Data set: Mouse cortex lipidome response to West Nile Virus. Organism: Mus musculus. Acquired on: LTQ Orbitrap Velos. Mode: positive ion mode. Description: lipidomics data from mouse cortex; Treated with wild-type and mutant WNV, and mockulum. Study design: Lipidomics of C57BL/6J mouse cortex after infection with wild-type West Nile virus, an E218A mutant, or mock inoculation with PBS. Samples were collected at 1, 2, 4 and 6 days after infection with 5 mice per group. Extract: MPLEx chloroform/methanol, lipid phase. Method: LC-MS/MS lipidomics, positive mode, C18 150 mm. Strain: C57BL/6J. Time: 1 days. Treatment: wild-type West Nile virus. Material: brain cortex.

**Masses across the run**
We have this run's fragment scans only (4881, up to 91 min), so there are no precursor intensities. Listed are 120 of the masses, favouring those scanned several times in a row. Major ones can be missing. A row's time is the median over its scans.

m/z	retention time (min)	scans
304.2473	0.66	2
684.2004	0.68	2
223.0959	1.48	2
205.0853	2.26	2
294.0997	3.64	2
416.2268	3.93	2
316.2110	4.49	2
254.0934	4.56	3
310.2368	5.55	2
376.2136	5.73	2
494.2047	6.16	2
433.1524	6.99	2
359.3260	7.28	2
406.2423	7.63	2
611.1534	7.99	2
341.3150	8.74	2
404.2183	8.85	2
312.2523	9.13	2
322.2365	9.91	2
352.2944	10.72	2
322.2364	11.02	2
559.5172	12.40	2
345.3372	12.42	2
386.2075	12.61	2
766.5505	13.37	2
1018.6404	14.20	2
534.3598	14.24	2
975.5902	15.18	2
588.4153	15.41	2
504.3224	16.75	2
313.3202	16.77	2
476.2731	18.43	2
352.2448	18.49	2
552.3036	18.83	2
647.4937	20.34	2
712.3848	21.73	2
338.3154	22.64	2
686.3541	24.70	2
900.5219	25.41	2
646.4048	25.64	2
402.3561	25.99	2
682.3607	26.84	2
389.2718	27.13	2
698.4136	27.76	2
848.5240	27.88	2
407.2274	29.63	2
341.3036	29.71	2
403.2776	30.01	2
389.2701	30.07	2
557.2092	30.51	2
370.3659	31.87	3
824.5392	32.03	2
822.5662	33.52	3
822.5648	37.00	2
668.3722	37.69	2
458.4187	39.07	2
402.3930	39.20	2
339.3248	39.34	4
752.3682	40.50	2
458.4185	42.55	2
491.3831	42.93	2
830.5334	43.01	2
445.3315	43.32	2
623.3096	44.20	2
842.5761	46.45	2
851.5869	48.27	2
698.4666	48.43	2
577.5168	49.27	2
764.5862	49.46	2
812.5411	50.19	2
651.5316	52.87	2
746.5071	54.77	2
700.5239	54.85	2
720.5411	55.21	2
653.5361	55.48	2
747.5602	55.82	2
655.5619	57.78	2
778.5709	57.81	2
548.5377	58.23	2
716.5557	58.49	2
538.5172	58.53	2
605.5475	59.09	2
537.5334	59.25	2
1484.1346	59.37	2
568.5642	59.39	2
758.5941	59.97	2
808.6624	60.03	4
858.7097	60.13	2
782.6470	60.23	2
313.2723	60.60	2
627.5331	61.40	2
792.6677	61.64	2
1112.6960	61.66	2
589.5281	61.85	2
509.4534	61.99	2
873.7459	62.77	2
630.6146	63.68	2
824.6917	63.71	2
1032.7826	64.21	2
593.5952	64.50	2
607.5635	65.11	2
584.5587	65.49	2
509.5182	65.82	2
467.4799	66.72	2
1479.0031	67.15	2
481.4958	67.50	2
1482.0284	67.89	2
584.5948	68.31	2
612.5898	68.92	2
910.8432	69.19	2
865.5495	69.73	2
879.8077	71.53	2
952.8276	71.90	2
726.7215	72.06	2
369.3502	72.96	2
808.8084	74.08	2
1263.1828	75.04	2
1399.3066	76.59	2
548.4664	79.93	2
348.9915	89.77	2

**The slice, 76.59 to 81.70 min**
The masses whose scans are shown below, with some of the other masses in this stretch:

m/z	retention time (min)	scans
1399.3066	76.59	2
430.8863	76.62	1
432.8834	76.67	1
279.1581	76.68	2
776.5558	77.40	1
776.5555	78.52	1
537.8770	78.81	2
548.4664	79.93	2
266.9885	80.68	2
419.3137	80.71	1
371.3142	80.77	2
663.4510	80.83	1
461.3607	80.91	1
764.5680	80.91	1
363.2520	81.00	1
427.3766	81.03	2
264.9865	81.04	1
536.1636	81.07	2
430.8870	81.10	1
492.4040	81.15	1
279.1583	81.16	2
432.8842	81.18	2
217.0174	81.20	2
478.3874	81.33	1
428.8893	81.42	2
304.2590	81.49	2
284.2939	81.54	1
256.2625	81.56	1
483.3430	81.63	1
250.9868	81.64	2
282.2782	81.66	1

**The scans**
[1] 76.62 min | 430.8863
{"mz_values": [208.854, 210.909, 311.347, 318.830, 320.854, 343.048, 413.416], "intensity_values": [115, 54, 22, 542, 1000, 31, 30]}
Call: Likely inorganic or metal-containing ion.

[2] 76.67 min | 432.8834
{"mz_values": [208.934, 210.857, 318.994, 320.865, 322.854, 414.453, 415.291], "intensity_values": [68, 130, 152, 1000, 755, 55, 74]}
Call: Likely inorganic or metal-containing ion.

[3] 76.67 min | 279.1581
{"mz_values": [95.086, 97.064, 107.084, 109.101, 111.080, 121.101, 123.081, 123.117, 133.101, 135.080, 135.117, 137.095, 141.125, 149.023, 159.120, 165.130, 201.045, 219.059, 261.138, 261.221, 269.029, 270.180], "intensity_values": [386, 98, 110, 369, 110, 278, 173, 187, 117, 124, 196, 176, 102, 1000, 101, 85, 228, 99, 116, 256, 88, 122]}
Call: C16H23O4+; most likely C16H22O4 as [M+H]+. No structure assigned.
Possible structures for C16H22O4 [M+H]+ (probability): Dibutyl phthalate, CCCCOC(=O)c1ccccc1C(=O)OCCCC 20%; Diisobutyl phthalate, CC(C)COC(=O)c1ccccc1C(=O)OCC(C)C 11%; MEHP, CCCCC(CC)COC(=O)c1ccccc1C(=O)O 6%; Octyl hydrogen phthalate, CCCCCCCCOC(=O)c1ccccc1C(=O)O 4%; none of these 59%
Peaks: m/z 95.086 C7H11+; m/z 97.064 C6H9O+; m/z 109.101 C8H13+; m/z 111.080 C7H11O+; m/z 121.101 C9H13+; m/z 123.081 C8H11O+; m/z 123.117 C9H15+; m/z 133.101 C10H13+; m/z 135.080 C9H11O+; m/z 135.117 C10H15+; m/z 137.095 C9H13O+; m/z 149.023 C8H5O3+

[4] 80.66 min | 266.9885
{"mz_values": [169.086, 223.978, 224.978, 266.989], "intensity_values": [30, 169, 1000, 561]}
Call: Likely inorganic or metal-containing ion.

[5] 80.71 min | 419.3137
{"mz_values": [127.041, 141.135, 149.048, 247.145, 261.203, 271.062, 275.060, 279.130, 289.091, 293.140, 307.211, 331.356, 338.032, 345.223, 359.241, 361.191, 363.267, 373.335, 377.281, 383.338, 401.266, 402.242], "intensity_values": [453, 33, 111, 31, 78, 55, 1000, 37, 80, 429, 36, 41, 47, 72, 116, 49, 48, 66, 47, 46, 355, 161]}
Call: Tentative composition C26H43O4+. Some main peaks are unassigned, so the spectrum may be mixed.

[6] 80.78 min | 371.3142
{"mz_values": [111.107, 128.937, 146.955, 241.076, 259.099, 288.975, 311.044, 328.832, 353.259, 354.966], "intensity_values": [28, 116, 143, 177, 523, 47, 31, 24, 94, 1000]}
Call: Ion formula C22H43O4+; adduct and structure open. This scan alone may not settle the call. Some main peaks are unassigned, so the spectrum may be mixed.

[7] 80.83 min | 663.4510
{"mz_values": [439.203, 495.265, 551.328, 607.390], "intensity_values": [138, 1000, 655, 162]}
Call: Likely Tris(2,4-di-tert-butylphenyl)phosphate, CC(C)(C)c1ccc(OP(=O)(Oc2ccc(C(C)(C)C)cc2C(C)(C)C)Oc2ccc(C(C)(C)C)cc2C(C)(C)C)c(C(C)(C)C)c1 (C42H63O4P, [M+H]+). Likely class: Organic phosphoric acids and derivatives.
Possible structures for C42H63O4P [M+H]+ (probability): Tris(2,4-di-tert-butylphenyl)phosphate, CC(C)(C)c1ccc(OP(=O)(Oc2ccc(C(C)(C)C)cc2C(C)(C)C)Oc2ccc(C(C)(C)C)cc2C(C)(C)C)c(C(C)(C)C)c1 80%; tris(3,5-ditert-butylphenyl) phosphate, CC(C)(C)c1cc(OP(=O)(Oc2cc(C(C)(C)C)cc(C(C)(C)C)c2)Oc2cc(C(C)(C)C)cc(C(C)(C)C)c2)cc(C(C)(C)C)c1 4%; none of these 16%
Peaks: m/z 439.203 C26H32O4P+; m/z 495.265 C30H40O4P+; m/z 551.328 C34H48O4P+; m/z 607.390 C38H56O4P+ loss of C4H8

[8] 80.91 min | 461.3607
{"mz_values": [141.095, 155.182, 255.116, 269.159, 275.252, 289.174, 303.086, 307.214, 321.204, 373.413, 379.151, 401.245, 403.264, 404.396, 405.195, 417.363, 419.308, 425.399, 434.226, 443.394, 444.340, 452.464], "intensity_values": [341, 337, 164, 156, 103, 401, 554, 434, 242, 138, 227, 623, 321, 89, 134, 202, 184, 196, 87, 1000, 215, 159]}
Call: Tentative composition C29H49O4+. This scan alone may not settle the call. Some main peaks are unassigned, so the spectrum may be mixed.

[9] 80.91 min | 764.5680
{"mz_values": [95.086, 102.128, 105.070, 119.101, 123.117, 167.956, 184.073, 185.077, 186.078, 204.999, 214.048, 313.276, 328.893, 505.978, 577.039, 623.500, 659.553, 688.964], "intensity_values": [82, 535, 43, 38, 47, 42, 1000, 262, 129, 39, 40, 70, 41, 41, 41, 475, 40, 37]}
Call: Fragments with one fitting formula: 102.128 C6H16N+, 95.086 C7H11+.

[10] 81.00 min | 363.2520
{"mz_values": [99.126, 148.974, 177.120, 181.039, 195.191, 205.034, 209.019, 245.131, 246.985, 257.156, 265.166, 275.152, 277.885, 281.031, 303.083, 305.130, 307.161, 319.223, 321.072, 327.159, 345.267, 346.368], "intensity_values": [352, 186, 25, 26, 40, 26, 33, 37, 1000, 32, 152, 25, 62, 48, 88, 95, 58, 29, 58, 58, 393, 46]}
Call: Ion formula C22H35O4+; adduct and structure open. This scan alone may not settle the call. Some main peaks are unassigned, so the spectrum may be mixed.

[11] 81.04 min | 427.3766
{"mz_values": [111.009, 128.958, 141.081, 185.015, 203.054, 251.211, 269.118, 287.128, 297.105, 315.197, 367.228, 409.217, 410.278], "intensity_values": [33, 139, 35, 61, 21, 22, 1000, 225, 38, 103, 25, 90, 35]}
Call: Ion formula C26H51O4+; adduct and structure open. This scan alone may not settle the call. Some main peaks are unassigned, so the spectrum may be mixed.

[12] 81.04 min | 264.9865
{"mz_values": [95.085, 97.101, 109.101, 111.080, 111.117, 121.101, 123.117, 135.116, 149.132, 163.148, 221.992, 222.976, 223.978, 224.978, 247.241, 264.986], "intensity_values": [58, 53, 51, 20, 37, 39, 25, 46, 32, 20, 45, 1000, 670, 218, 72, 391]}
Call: Neutral losses: C2H2O to 222.976.

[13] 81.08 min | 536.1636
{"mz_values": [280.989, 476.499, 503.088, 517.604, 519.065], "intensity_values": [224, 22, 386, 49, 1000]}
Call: Likely siloxane background ion. This scan alone may not settle the call.

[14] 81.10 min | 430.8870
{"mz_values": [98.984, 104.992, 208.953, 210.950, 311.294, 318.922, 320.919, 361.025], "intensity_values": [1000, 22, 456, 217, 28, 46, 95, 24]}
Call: Likely inorganic or metal-containing ion.

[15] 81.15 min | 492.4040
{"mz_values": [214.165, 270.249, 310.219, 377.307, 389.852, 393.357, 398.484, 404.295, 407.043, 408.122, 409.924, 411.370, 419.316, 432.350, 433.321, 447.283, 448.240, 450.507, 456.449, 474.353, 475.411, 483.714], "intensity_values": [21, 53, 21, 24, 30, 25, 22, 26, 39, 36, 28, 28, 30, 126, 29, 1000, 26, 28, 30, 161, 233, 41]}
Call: Tentative composition C30H54NO4+. This scan alone may not settle the call. Some main peaks are unassigned, so the spectrum may be mixed.

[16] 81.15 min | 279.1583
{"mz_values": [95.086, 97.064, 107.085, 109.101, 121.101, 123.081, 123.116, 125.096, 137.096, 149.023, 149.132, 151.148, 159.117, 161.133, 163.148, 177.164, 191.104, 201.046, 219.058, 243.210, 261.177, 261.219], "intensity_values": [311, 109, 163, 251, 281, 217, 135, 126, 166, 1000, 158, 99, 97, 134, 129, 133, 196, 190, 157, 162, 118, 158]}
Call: C16H23O4+; most likely C16H22O4 as [M+H]+. No structure assigned. Likely class: Benzene and substituted derivatives.
Possible structures for C16H22O4 [M+H]+ (probability): Dibutyl phthalate, CCCCOC(=O)c1ccccc1C(=O)OCCCC 20%; Diisobutyl phthalate, CC(C)COC(=O)c1ccccc1C(=O)OCC(C)C 8%; 2-[(3S)-2,2,3-trimethylpentan-3-yl]oxycarbonylbenzoic acid, CCC(C)(OC(=O)c1ccccc1C(=O)O)C(C)(C)C 3%; Octyl hydrogen phthalate, CCCCCCCCOC(=O)c1ccccc1C(=O)O 3%; none of these 66%
Peaks: m/z 95.086 C7H11+; m/z 97.064 C6H9O+; m/z 107.085 C8H11+; m/z 109.101 C8H13+; m/z 121.101 C9H13+; m/z 123.081 C8H11O+; m/z 123.116 C9H15+; m/z 125.096 C8H13O+; m/z 137.096 C9H13O+; m/z 149.023 C8H5O3+; m/z 149.132 C11H17+; m/z 151.148 C11H19+; m/z 159.117 C12H15+; m/z 161.133 C12H17+; m/z 163.148 C12H19+; m/z 177.164 C13H21+

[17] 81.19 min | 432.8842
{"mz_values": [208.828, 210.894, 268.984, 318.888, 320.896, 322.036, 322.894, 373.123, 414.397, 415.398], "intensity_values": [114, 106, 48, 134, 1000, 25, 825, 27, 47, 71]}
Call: Likely inorganic or metal-containing ion. This scan alone may not settle the call.

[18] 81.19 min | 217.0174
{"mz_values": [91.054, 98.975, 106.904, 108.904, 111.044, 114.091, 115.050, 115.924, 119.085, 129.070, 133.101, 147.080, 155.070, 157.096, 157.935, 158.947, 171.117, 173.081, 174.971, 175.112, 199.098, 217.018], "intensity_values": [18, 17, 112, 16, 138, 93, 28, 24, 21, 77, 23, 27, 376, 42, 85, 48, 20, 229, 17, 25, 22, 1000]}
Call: Fragments with one fitting formula: 111.044 C6H7O2+.

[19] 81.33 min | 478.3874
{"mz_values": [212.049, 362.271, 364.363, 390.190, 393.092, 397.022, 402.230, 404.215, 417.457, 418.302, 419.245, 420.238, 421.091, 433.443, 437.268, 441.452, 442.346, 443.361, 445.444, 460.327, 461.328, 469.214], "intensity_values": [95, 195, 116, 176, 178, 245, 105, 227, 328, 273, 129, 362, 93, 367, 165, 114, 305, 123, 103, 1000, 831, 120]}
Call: Tentative composition C29H52NO4+. Some main peaks are unassigned, so the spectrum may be mixed.

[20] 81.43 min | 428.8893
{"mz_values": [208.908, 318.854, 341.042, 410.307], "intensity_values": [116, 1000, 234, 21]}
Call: Ion formula C9H16Cl6O4P+; adduct and structure open. This scan alone may not settle the call.

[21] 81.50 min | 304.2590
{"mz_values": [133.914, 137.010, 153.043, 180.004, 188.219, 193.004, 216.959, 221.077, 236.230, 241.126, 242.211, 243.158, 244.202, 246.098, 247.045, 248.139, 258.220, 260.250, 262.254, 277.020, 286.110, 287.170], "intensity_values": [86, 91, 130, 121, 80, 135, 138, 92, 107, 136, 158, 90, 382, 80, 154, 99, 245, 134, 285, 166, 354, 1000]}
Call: Tentative composition C18H35NNaO+. Another ion of the same compound would help confirm this. Some main peaks are unassigned, so the spectrum may be mixed.

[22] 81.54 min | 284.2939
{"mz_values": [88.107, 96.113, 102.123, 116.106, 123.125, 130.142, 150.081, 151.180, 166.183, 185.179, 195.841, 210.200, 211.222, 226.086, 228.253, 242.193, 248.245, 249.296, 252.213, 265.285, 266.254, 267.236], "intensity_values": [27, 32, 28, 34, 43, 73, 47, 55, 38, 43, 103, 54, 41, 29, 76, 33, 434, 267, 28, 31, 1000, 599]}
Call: Ion formula C18H38NO+; adduct and structure open. This scan alone may not settle the call. Some main peaks are unassigned, so the spectrum may be mixed.

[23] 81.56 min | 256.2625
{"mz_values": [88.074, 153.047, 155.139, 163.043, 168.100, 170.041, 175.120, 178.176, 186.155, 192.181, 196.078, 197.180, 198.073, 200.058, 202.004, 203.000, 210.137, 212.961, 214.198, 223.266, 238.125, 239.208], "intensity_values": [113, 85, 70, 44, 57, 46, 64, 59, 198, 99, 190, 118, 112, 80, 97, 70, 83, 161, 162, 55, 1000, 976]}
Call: Tentative composition C16H34NO+. Some main peaks are unassigned, so the spectrum may be mixed.

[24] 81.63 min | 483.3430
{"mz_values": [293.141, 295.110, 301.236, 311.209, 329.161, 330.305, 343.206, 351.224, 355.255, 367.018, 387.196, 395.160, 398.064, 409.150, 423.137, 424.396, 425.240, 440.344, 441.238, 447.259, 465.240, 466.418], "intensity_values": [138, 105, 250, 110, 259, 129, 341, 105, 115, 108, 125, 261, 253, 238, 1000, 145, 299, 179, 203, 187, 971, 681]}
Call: Tentative composition C29H48NaO4+. Another ion of the same compound would help confirm this.

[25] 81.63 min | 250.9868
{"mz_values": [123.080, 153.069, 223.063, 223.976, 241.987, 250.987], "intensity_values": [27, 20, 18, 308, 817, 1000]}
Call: Likely inorganic or metal-containing ion.

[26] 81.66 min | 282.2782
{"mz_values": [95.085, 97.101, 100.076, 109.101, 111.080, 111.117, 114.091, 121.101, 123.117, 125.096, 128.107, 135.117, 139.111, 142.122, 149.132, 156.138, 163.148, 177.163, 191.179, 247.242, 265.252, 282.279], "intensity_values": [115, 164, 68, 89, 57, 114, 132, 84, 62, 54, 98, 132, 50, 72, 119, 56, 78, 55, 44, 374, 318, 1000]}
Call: Tentatively the lipid FA 18:1 amide (C18H35NO, [M+H]+).
Peaks: m/z 95.085 C7H11+; m/z 97.101 C7H13+; m/z 100.076 C5H10NO+; m/z 109.101 C8H13+; m/z 111.080 C7H11O+; m/z 111.117 C8H15+; m/z 114.091 C6H12NO+; m/z 121.101 C9H13+; m/z 123.117 C9H15+; m/z 125.096 C8H13O+; m/z 128.107 C7H14NO+; m/z 135.117 C10H15+; m/z 139.111 C9H15O+; m/z 142.122 C8H16NO+; m/z 149.132 C11H17+; m/z 156.138 C9H18NO+; m/z 247.242 C18H31+ loss of H2O + NH3; m/z 265.252 C18H33O+ loss of NH3; m/z 282.279 precursor

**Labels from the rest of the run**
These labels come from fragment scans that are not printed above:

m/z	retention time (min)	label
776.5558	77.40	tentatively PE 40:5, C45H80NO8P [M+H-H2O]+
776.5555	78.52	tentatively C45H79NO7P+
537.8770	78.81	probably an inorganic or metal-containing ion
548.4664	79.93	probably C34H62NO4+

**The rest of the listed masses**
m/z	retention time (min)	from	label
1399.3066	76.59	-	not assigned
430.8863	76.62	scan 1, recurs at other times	probably an inorganic or metal-containing ion (perhaps background, or a peak's tail)
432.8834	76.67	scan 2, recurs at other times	probably an inorganic or metal-containing ion (perhaps background, or a peak's tail)
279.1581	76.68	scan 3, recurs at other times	probably C16H22O4 [M+H]+ (perhaps background, or a peak's tail)
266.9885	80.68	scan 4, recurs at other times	probably an inorganic or metal-containing ion (perhaps background, or a peak's tail)
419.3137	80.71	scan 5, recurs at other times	tentatively C26H43O4+ (the spectrum may be mixed) (perhaps background, or a peak's tail)
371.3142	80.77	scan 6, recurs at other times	probably C22H43O4+ (the spectrum may be mixed) (perhaps background, or a peak's tail)
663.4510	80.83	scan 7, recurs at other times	likely Tris(2,4-di-tert-butylphenyl)phosphate, C42H63O4P [M+H]+, usually a lab contaminant (perhaps background, or a peak's tail)
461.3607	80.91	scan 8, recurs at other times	tentatively C29H49O4+ (the spectrum may be mixed) (perhaps background, or a peak's tail)
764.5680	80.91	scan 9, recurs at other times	not assigned (perhaps background, or a peak's tail)
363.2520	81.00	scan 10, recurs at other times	probably C22H35O4+ (the spectrum may be mixed) (perhaps background, or a peak's tail)
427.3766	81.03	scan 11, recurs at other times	probably C26H51O4+ (the spectrum may be mixed) (perhaps background, or a peak's tail)
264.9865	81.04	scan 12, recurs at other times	not assigned (perhaps background, or a peak's tail)
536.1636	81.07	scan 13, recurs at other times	probably a siloxane background ion (perhaps background, or a peak's tail)
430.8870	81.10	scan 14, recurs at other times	probably an inorganic or metal-containing ion (perhaps background, or a peak's tail)
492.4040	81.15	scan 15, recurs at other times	tentatively C30H54NO4+ (the spectrum may be mixed) (perhaps background, or a peak's tail)
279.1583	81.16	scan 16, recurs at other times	probably C16H22O4 [M+H]+ (perhaps background, or a peak's tail)
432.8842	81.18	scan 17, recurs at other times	probably an inorganic or metal-containing ion (perhaps background, or a peak's tail)
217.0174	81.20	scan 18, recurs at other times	not assigned (perhaps background, or a peak's tail)
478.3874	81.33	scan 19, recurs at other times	tentatively C29H52NO4+ (the spectrum may be mixed) (perhaps background, or a peak's tail)
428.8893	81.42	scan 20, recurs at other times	probably C9H16Cl6O4P+ (perhaps background, or a peak's tail)
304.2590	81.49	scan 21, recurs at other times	tentatively C18H35NNaO+ (the spectrum may be mixed) (perhaps background, or a peak's tail)
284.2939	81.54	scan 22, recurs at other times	probably C18H38NO+ (the spectrum may be mixed) (perhaps background, or a peak's tail)
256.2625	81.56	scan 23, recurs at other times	tentatively C16H34NO+ (the spectrum may be mixed) (perhaps background, or a peak's tail)
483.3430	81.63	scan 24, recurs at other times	tentatively C29H48NaO4+ (perhaps background, or a peak's tail)
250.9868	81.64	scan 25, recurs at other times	probably an inorganic or metal-containing ion (perhaps background, or a peak's tail)
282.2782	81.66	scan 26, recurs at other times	tentatively FA 18:1 amide, C18H35NO [M+H]+, usually a lab contaminant (perhaps background, or a peak's tail)